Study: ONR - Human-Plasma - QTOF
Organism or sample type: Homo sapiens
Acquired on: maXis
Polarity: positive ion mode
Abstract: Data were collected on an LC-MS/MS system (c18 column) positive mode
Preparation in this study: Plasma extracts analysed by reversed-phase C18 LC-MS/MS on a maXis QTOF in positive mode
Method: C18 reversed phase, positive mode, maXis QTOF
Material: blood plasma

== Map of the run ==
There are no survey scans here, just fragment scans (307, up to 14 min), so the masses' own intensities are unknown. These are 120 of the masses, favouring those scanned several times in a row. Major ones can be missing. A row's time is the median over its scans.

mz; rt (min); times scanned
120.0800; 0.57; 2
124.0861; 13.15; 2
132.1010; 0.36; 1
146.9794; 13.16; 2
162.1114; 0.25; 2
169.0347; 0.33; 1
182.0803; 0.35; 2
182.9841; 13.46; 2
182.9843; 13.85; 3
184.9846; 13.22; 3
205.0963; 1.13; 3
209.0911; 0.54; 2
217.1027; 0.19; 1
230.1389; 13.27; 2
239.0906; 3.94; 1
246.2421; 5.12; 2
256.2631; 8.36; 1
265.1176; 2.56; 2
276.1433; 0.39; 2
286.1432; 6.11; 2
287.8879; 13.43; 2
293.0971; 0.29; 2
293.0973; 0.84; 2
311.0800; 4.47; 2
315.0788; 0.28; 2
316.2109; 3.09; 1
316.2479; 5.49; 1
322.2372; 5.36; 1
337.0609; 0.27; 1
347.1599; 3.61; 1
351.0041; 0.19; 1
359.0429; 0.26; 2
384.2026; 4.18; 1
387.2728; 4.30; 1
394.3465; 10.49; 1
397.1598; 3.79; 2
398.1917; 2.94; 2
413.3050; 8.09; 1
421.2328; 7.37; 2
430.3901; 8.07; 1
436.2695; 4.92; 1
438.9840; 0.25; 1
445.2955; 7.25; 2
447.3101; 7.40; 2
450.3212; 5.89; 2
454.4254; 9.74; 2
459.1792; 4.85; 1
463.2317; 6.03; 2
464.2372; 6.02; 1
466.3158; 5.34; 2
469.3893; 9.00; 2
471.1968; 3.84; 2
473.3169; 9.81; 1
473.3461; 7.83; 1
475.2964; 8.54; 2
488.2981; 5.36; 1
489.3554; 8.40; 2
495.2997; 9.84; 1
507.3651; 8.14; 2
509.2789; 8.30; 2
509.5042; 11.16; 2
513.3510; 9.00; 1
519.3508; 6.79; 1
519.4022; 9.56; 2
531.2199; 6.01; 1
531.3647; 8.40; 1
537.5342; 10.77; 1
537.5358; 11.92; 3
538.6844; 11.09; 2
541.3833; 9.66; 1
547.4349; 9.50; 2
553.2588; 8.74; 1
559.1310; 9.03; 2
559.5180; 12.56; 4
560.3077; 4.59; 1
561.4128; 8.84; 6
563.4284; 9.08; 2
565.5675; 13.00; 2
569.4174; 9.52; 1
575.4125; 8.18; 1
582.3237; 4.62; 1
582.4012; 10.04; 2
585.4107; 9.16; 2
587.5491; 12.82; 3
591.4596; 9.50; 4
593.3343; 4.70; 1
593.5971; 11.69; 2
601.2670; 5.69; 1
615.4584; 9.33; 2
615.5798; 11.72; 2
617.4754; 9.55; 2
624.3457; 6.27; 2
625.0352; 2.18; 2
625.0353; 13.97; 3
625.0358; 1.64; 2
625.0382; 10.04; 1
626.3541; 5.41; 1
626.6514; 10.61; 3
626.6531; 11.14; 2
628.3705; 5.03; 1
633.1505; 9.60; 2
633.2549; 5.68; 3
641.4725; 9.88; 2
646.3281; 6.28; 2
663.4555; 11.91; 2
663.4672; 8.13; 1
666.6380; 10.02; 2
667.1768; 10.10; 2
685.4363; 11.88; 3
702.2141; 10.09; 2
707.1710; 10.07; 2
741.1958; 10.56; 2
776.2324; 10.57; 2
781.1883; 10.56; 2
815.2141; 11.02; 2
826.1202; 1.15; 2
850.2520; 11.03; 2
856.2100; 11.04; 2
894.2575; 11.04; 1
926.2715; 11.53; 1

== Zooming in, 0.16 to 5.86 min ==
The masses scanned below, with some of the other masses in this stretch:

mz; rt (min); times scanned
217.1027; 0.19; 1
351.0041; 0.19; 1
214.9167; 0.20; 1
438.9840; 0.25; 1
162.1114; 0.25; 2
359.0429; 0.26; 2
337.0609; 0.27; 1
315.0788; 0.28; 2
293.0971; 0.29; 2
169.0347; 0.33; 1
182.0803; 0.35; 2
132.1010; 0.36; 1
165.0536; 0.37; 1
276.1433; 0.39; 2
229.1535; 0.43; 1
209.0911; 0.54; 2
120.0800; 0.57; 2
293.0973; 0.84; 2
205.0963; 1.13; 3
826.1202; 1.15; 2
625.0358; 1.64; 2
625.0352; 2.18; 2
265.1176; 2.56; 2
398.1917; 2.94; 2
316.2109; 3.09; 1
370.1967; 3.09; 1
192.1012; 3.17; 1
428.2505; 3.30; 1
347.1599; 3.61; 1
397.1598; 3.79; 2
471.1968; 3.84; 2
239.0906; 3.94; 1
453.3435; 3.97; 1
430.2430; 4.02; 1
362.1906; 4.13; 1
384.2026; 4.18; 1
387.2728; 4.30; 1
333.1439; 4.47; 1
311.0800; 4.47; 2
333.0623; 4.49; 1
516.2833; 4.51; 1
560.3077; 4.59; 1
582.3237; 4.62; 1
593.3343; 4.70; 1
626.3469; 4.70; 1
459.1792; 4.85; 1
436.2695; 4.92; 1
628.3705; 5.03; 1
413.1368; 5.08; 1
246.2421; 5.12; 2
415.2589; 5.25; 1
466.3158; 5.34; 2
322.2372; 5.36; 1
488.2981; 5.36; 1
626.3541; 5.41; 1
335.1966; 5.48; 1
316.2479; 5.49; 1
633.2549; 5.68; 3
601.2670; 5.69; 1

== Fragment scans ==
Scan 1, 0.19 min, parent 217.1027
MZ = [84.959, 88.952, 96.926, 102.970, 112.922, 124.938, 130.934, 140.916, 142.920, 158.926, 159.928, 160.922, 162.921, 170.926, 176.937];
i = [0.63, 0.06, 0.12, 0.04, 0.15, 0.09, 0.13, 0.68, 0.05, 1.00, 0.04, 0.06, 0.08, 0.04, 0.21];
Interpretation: Likely inorganic or metal-containing ion. (p = 0.80)

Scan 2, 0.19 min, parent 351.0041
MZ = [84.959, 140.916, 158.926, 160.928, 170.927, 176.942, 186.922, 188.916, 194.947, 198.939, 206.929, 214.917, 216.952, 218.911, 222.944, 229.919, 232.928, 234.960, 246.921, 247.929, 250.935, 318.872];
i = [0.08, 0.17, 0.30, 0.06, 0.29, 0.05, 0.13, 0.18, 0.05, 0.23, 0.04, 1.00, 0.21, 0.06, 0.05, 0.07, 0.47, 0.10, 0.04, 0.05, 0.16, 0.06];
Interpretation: Likely inorganic or metal-containing ion. (p = 0.80)

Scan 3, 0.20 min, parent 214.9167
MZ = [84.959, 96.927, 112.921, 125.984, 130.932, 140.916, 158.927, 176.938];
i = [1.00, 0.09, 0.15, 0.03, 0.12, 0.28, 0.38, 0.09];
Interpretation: Likely inorganic or metal-containing ion. (p = 0.80)

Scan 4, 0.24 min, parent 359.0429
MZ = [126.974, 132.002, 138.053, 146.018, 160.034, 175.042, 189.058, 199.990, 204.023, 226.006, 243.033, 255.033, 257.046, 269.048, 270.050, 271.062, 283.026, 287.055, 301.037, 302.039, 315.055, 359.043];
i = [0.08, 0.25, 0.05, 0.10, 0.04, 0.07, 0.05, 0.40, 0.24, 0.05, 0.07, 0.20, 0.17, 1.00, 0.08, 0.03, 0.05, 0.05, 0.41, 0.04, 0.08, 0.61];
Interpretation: Tentative formulas, best first: C15H11N4O5S+ 0.18. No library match.

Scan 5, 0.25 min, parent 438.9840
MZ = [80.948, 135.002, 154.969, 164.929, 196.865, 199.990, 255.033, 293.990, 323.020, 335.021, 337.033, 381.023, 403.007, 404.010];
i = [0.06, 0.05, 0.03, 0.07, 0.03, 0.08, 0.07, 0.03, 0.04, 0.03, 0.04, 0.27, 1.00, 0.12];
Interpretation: Neutral losses: HCl to 403.007. Tentative formulas, best first: C16H13ClNaO9S+ 0.09. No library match.

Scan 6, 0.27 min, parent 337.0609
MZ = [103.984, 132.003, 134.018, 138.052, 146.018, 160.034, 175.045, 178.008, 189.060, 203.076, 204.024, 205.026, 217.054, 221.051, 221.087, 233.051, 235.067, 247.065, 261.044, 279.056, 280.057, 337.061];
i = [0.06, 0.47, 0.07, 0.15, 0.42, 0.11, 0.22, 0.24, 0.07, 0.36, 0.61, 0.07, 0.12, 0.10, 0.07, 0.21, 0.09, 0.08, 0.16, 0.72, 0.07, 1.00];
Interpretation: Tentative formulas, best first: C9H13N4O10+ 0.10. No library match.

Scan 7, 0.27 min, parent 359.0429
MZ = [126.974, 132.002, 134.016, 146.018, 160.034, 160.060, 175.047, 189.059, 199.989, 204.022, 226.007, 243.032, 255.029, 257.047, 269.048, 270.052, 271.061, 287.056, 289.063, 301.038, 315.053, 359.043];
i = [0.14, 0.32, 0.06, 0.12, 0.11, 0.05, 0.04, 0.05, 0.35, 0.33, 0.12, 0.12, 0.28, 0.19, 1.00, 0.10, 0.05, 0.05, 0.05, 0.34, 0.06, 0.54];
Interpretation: [2M+Na]+ of C5H4N4O3; best candidate, uncertain: Uric acid, O=c1[nH]c(=O)c2[nH]c(O)nc2[nH]1. This ion alone may not settle the call. (p = 0.67).
Peak assignments:
269.048 = C8H6N8NaO2+ (loss of C2H2O4)
301.038 = C8H6N8NaO4+ (loss of C2H2O2)
315.053 = C9H8N8NaO4+ (loss of CO2)
359.043 = C10H8N8NaO6+ precursor

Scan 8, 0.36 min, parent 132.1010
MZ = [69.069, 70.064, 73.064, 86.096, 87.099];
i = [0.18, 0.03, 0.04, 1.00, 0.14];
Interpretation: [M+H]+ of C6H13NO2; a weak lead is Leucine, CC(C)CC(N)C(=O)O or something close to it. (p = 0.61).
Peak assignments:
69.069 = C5H9+ (loss of CH5NO2)
86.096 = C5H12N+ (loss of CH2O2)

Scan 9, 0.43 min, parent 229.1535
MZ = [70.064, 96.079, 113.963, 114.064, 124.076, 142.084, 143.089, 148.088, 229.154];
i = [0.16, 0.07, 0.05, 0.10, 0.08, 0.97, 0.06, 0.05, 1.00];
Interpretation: [M]+ of C11H21N2O3; best candidate, uncertain: Tmap, CC(C(=O)N1CCCC1C(=O)[O-])[N+](C)(C)C. (p = 0.65).
Chance of each structure:
Tmap, CC(C(=O)N1CCCC1C(=O)[O-])[N+](C)(C)C as [M]+, p=0.65
C[N+](C)(C)CCC(=O)N1CCCC1C(=O)O as [M]+ (in silico), p=0.03
something else, p=0.32
Peak assignments:
70.064 = C4H8N+
96.079 = C6H10N+
124.076 = C7H10NO+
142.084 = C7H12NO2+ (loss of C4H9NO)
229.154 = C11H21N2O3+ precursor

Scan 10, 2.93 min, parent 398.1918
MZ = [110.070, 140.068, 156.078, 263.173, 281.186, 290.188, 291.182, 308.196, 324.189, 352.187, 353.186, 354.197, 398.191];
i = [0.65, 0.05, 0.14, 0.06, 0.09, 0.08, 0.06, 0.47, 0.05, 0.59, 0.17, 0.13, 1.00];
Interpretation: Likely formula C18H27N3O7 ([M+H]+, ion C18H28N3O7+). (p = 0.89).
Chance of each structure for C18H27N3O7 [M+H]+:
O=C(CCCCCCCCC(C(=O)O)C(=O)O)NC(Cc1cnc[nH]1)C(=O)O (in silico), p=0.17
something else, p=0.83
Peak assignments:
110.070 = C5H8N3+
263.173 = C15H23N2O2+
281.186 = C15H25N2O3+
308.196 = C16H26N3O3+ (loss of C2H2O4)
324.189 = C16H26N3O4+ (loss of C2H2O3)
352.187 = C17H26N3O5+ (loss of CH2O2)
398.191 = C18H28N3O7+ precursor

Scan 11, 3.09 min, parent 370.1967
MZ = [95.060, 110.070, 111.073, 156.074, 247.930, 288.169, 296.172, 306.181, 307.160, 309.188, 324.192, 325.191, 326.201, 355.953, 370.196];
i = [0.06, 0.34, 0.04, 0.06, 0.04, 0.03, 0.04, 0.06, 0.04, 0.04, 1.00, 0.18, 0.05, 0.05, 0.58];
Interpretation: Likely formula C17H27N3O6 ([M+H]+, ion C17H28N3O6+). (p = 0.86).
Chance of each structure for C17H27N3O6 [M+H]+:
O=C(O)CCCCCCCCC(O)C(=O)NC(Cc1cnc[nH]1)C(=O)O (in silico), p=0.09
O=C(O)CCCCCCCC(O)CC(=O)NC(Cc1cnc[nH]1)C(=O)O (in silico), p=0.05
something else, p=0.86
Peak assignments:
95.060 = C5H7N2+
110.070 = C5H8N3+
306.181 = C16H24N3O3+ (loss of CH2O2 + H2O)
324.192 = C16H26N3O4+ (loss of CH2O2)
370.196 = C17H28N3O6+ precursor

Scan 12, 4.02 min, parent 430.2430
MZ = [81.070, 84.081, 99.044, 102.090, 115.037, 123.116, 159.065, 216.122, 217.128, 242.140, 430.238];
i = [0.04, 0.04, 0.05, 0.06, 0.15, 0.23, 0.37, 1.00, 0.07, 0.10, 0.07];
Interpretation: [M+H]+ of C21H35NO8, probably COC(=O)CCC(=O)OCCN1C(C)(C)CC(OC(=O)CCC(=O)OC)CC1(C)C. (p = 0.78).
Chance of each structure for C21H35NO8 [M+H]+:
COC(=O)CCC(=O)OCCN1C(C)(C)CC(OC(=O)CCC(=O)OC)CC1(C)C, p=0.78
something else, p=0.22
Peak assignments:
84.081 = C5H10N+ tetrahydropyridinium (piperidine type)
99.044 = C5H7O2+
102.090 = C5H12NO+
115.037 = C5H7O3+ (piece *C(=O)CCC(=O)OC)
123.116 = C9H15+
159.065 = C7H11O4+ (piece *CCOC(=O)CCC(=O)OC)
216.122 = C10H18NO4+
430.238 = C21H36NO8+ precursor

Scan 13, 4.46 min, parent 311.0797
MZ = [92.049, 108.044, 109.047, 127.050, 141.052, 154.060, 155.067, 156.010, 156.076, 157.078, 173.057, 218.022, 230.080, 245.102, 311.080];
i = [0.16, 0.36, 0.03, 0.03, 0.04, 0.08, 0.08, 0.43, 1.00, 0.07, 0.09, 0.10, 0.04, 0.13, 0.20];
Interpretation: [M+H]+ of C12H14N4O4S, probably Sulfadimethoxine, COc1cc(NS(=O)(=O)c2ccc(N)cc2)nc(OC)n1. (p = 0.79). Class: Benzene and substituted derivatives.
Chance of each structure for C12H14N4O4S [M+H]+:
Sulfadimethoxine, COc1cc(NS(=O)(=O)c2ccc(N)cc2)nc(OC)n1, p=0.79
sulphamoprine, COc1cc(OC)nc(NS(=O)(=O)c2ccc(N)cc2)n1, p=0.09
Sulfadoxine, COc1ncnc(NS(=O)(=O)c2ccc(N)cc2)c1OC, p=0.05
something else, p=0.07
Peak assignments:
92.049 = C6H6N+ (piece *c1ccc(N)cc1)
108.044 = C6H6NO+
154.060 = C6H8N3O2+ (piece *Nc1cc(OC)nc(OC)n1)
156.010 = C6H6NO2S+ (piece *S(=O)(=O)c1ccc(N)cc1)
156.076 = C6H10N3O2+ (piece *Nc1cc(OC)nc(OC)n1)
218.022 = C6H8N3O4S+ (piece *S(=O)(=O)Nc1cc(OC)nc(OC)n1)
245.102 = C12H13N4O2+ (loss of H2O2S)
311.080 = C12H15N4O4S+ precursor

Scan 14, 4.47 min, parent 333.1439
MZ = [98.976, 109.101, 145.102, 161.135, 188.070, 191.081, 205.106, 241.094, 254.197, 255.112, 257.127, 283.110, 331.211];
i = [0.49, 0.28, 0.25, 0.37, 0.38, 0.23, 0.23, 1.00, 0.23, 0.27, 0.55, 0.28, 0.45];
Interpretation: Likely formula C17H20N2O5 ([M+H]+, ion C17H21N2O5+). A better scan would help confirm this. (p = 0.86).
Peak assignments:
109.101 = C8H13+
188.070 = C11H10NO2+
191.081 = C10H11N2O2+
205.106 = C9H17O5+
241.094 = C14H13N2O2+ (loss of C3H8O3)
255.112 = C15H15N2O2+ (loss of C2H6O3)
257.127 = C15H17N2O2+ (loss of C2H4O3)

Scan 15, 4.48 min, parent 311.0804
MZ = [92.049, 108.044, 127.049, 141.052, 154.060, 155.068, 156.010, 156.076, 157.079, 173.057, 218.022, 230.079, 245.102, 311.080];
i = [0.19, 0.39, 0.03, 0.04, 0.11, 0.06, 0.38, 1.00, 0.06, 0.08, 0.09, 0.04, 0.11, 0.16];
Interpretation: [M+H]+ of C12H14N4O4S, probably Sulfadimethoxine, COc1cc(NS(=O)(=O)c2ccc(N)cc2)nc(OC)n1. (p = 0.79). Class: Benzene and substituted derivatives.
Chance of each structure for C12H14N4O4S [M+H]+:
Sulfadimethoxine, COc1cc(NS(=O)(=O)c2ccc(N)cc2)nc(OC)n1, p=0.79
sulphamoprine, COc1cc(OC)nc(NS(=O)(=O)c2ccc(N)cc2)n1, p=0.09
Sulfadoxine, COc1ncnc(NS(=O)(=O)c2ccc(N)cc2)c1OC, p=0.05
something else, p=0.07
Peak assignments:
92.049 = C6H6N+ (piece *c1ccc(N)cc1)
108.044 = C6H6NO+
154.060 = C6H8N3O2+ (piece *Nc1cc(OC)nc(OC)n1)
156.010 = C6H6NO2S+ (piece *S(=O)(=O)c1ccc(N)cc1)
156.076 = C6H10N3O2+ (piece *Nc1cc(OC)nc(OC)n1)
218.022 = C6H8N3O4S+ (piece *S(=O)(=O)Nc1cc(OC)nc(OC)n1)
245.102 = C12H13N4O2+ (loss of H2O2S)
311.080 = C12H15N4O4S+ precursor

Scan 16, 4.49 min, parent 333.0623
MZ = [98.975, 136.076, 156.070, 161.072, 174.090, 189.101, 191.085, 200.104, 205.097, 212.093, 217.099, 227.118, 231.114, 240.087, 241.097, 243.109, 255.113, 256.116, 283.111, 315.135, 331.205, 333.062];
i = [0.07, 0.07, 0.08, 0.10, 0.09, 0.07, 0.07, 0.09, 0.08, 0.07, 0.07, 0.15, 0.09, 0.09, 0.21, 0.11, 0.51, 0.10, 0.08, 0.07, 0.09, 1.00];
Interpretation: Appears at about the same time as scan 13, and the two masses fit one molecule, C12H14N4O4S, as [M+H]+ there and [M+Na]+ here. The ion is then C12H14N4NaO4S+.

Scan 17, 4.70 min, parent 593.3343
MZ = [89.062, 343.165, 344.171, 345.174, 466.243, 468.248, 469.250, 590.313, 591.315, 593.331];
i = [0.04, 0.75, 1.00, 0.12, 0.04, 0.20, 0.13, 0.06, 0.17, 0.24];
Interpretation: Likely formula C33H44N4O6 ([M+H]+, ion C33H45N4O6+). (p = 0.72). Class: Tetrapyrroles and derivatives.
Chance of each structure for C33H44N4O6 [M+H]+:
CCC1=C(C)C(Cc2[nH]c(C=C3N=C(CC4NC(=O)C(C)C4CC)C(C)=C3CCC(=O)O)c(CCC(=O)O)c2C)NC1=O (in silico), p=0.16
something else, p=0.84

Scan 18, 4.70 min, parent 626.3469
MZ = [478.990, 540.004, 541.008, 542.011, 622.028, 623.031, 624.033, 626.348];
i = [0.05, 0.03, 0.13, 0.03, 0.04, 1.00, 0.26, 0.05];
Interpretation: Best ion formula, uncertain: C32H52NO11+. A better scan would help confirm this. Much of the strong signal is not assigned to this ion.

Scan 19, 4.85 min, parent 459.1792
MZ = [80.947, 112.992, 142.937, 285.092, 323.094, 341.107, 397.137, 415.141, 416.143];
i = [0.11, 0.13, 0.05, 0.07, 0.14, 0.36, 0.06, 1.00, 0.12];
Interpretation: Formula: undetermined. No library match.

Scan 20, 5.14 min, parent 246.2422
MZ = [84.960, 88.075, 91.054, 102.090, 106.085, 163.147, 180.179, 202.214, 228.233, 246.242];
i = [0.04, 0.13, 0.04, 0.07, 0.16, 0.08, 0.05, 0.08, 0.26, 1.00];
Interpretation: Ion formula C14H32NO2+; adduct and structure open. A better scan would help confirm this.

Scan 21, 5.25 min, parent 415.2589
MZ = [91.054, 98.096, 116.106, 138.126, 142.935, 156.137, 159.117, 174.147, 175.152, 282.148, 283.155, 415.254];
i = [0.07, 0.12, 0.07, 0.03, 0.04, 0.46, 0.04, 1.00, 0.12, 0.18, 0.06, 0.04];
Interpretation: Fragments with one fitting formula: 98.096 C6H12N+, 91.054 C7H7+. Formula: undetermined. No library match.

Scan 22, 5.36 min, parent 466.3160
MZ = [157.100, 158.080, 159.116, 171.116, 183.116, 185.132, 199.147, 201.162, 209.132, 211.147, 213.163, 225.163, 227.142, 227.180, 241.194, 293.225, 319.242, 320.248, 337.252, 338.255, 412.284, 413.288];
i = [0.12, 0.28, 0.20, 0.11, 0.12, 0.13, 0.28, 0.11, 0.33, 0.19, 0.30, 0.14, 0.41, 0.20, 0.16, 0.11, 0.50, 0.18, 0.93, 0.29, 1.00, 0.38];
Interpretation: [M+H]+, C26H43NO6, CC12C(O)CC3C(C(O)CC4CC(O)CCC43C)C1CCC2C(C)CCC(O)=NCC(=O)O, glycocholic acid [level 2].
Peak assignments:
157.100 = C12H13+
158.080 = C7H12NO3+ (piece *C(C)CCC(O)=NCC(=O)O)
159.116 = C12H15+
171.116 = C13H15+
183.116 = C14H15+
185.132 = C14H17+
199.147 = C15H19+
201.162 = C15H21+
209.132 = C16H17+
211.147 = C16H19+
213.163 = C16H21+
225.163 = C17H21+
227.142 = C16H19O+
227.180 = C17H23+
241.194 = C18H25+
319.242 = C24H31+
337.252 = C24H33O+
412.284 = C26H38NO3+ (loss of 3 H2O)

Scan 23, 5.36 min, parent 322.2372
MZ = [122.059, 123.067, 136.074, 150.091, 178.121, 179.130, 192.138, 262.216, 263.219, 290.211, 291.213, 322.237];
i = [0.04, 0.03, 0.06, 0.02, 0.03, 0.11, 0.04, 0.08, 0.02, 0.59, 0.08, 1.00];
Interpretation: [M+H]+ of C19H31NO3; a weak lead is methyl 12-(5-hydroxy-6-methyl-2-pyridinyl)dodecanoate, COC(=O)CCCCCCCCCCCc1ccc(O)c(C)n1 or something close to it. (p = 0.51).
Chance of each structure for C19H31NO3 [M+H]+:
methyl 12-(5-hydroxy-6-methyl-2-pyridinyl)dodecanoate, COC(=O)CCCCCCCCCCCc1ccc(O)c(C)n1, p=0.27
something else, p=0.73
Peak assignments:
122.059 = C7H8NO+
136.074 = C8H10NO+
178.121 = C11H16NO+
192.138 = C12H18NO+
262.216 = C17H28NO+ (loss of C2H4O2)
290.211 = C18H28NO2+ (loss of CH4O)
322.237 = C19H32NO3+ precursor

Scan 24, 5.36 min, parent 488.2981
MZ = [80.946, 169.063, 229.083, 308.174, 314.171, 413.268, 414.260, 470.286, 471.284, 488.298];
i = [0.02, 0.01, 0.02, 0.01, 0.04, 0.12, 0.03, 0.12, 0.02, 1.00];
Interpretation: Appears at about the same time as scan 22, and the two masses fit one molecule, C26H43NO6, as [M+H]+ there and [M+Na]+ here. Likely glycocholic acid, CC(CCC(=O)NCC(=O)O)C1CCC2C3C(O)CC4CC(O)CCC4(C)C3CC(O)C12C or a close isomer (C26H43NO6, [M+Na]+). (p = 0.78).
Chance of each structure for C26H43NO6 [M+Na]+:
glycocholic acid, CC(CCC(=O)NCC(=O)O)C1CCC2C3C(O)CC4CC(O)CCC4(C)C3CC(O)C12C, p=0.37
CC(CCC(=O)NCC(=O)O)C1CCC2C3CC(O)C4CC(O)CCC4(C)C3CC(O)C12C, p=0.11
CC(CCC(=O)NCC(=O)O)C1CCC2C3(O)CCC4CC(O)CCC4(C)C3CC(O)C12C, p=0.05
something else, p=0.47
Peak assignments:
169.063 = C12H9O+
314.171 = C17H25NNaO3+
413.268 = C26H37O4+
470.286 = C26H41NNaO5+ (loss of H2O)
488.298 = C26H43NNaO6+ precursor

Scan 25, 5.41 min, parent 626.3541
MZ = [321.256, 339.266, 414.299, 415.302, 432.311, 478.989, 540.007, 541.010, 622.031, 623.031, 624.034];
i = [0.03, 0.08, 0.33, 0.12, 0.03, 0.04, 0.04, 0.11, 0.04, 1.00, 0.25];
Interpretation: Likely formula C32H51NO11 ([M+H]+, ion C32H52NO11+). Much of the strong signal is not assigned to this ion.

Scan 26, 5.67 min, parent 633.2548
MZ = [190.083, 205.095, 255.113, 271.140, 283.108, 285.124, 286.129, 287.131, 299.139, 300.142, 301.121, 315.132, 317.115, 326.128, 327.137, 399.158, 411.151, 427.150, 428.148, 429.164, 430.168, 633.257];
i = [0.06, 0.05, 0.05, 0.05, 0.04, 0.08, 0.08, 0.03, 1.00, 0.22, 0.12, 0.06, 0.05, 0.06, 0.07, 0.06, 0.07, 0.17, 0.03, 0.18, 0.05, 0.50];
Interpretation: Best ion formula, uncertain: C33H37N4O9+. (p = 0.66).
Peak assignments:
205.095 = C11H13N2O2+
255.113 = C15H15N2O2+
315.132 = C17H19N2O4+
317.115 = C21H17O3+
326.128 = C21H16N3O+
399.158 = C26H23O4+
633.257 = C33H37N4O9+ precursor

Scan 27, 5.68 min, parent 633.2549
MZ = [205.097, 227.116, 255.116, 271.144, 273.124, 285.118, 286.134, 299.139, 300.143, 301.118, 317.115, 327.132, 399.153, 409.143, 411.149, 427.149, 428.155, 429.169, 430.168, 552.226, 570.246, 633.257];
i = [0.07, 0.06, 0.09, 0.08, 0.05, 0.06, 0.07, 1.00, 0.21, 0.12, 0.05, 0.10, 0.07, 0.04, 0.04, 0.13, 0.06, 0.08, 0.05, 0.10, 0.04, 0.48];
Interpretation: Best ion formula, uncertain: C33H37N4O9+. (p = 0.66).
Peak assignments:
205.097 = C11H13N2O2+
227.116 = C14H15N2O+
317.115 = C21H17O3+
327.132 = C18H19N2O4+
429.169 = C27H25O5+
552.226 = C29H34N3O8+ (loss of C4H3NO)
633.257 = C33H37N4O9+ precursor

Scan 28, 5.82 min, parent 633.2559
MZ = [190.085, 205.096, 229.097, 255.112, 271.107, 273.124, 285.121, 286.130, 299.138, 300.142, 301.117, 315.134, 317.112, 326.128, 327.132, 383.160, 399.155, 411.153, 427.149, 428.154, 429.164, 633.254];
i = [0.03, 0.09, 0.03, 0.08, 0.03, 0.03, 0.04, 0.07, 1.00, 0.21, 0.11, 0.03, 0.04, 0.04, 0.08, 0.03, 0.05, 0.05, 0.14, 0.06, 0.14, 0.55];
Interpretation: Best ion formula, uncertain: C33H37N4O9+. (p = 0.66).
Peak assignments:
205.096 = C11H13N2O2+
255.112 = C15H15N2O2+
299.138 = C17H19N2O3+
301.117 = C16H17N2O4+
317.112 = C16H17N2O5+
326.128 = C21H16N3O+
327.132 = C18H19N2O4+
633.254 = C33H37N4O9+ precursor

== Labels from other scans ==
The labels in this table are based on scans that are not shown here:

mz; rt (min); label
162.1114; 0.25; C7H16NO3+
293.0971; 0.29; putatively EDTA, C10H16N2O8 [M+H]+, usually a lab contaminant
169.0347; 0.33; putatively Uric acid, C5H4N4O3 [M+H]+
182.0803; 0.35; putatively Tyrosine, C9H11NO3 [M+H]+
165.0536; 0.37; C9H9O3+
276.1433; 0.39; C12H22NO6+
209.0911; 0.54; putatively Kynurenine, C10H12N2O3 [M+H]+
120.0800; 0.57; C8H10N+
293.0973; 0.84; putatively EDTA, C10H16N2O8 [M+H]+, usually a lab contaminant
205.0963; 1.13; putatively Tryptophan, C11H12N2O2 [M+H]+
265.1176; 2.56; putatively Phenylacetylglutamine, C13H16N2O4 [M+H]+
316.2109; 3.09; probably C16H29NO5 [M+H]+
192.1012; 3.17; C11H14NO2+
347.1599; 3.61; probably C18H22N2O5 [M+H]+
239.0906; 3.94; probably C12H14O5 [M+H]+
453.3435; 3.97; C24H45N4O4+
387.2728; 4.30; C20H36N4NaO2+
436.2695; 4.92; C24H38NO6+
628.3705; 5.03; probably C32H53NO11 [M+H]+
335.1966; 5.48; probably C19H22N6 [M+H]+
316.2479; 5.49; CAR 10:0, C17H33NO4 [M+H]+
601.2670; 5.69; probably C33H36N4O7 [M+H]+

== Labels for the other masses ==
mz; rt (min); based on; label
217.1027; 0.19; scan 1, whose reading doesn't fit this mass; not assigned
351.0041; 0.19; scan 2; probably an inorganic or metal-containing ion
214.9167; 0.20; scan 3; probably an inorganic or metal-containing ion
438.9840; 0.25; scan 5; not assigned
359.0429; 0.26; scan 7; tentatively Uric acid, C5H4N4O3 [2M+Na]+
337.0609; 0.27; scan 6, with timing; probably [M+2Na-H]+ of the molecule that gives 293.0971 (putatively EDTA), usually a lab contaminant
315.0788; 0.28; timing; probably [M+Na]+ of the molecule that gives 293.0971 (putatively EDTA), usually a lab contaminant
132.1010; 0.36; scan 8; tentatively Leucine or an isomer, C6H13NO2 [M+H]+
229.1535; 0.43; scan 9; tentatively Tmap, C11H21N2O3 [M]+
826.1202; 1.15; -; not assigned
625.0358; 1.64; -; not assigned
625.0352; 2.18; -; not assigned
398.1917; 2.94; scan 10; probably C18H27N3O7 [M+H]+
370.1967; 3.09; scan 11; probably C17H27N3O6 [M+H]+
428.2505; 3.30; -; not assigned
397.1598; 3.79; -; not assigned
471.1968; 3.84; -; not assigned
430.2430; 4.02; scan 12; likely COC(=O)CCC(=O)OCCN1C(C)(C)CC(OC(=O)CCC(=O)OC)CC1(C)C, C21H35NO8 [M+H]+, usually a lab contaminant
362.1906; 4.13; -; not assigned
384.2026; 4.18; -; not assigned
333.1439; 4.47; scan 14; probably C17H20N2O5 [M+H]+
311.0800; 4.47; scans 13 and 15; likely Sulfadimethoxine, C12H14N4O4S [M+H]+, often an added standard
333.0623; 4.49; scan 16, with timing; probably [M+Na]+ of the molecule that gives 311.0800 (likely Sulfadimethoxine), often an added standard
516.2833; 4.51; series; probably a PEG-type polymer or detergent, one of a series 44.026 Da apart in neutral mass
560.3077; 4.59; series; probably a PEG-type polymer or detergent, one of a series 44.026 Da apart in neutral mass
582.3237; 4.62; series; probably a PEG-type polymer or detergent, one of a series 44.026 Da apart in neutral mass
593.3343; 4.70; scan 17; probably C33H44N4O6 [M+H]+
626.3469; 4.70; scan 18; tentatively C32H52NO11+ (the spectrum may be mixed), in a PEG-type series, so probably a contaminant
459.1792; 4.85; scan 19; not assigned
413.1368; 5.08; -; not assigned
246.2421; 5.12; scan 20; probably C14H32NO2+
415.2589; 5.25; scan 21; not assigned
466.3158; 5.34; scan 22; putatively glycocholic acid, C26H43NO6 [M+H]+
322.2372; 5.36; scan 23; tentatively methyl 12-(5-hydroxy-6-methyl-2-pyridinyl)dodecanoate or an isomer, C19H31NO3 [M+H]+
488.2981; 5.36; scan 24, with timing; probably [M+Na]+ of the molecule that gives 466.3158 (putatively glycocholic acid)
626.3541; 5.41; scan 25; probably C32H51NO11 [M+H]+ (the spectrum may be mixed)
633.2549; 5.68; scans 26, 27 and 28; tentatively C33H37N4O9+

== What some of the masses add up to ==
- At 0.29 min, 3 masses probably come from one molecule, putatively EDTA (C10H16N2O8), usually a lab contaminant: 293.0971 [M+H]+, 315.0788 [M+Na]+ and 337.0609 [M+2Na-H]+.
- At 4.47 min, 2 masses probably come from one molecule, likely Sulfadimethoxine (C12H14N4O4S), often an added standard: 311.0800 [M+H]+ and 333.0623 [M+Na]+.
- At 5.34 min, 2 masses probably come from one molecule, putatively glycocholic acid (C26H43NO6): 466.3158 [M+H]+ and 488.2981 [M+Na]+.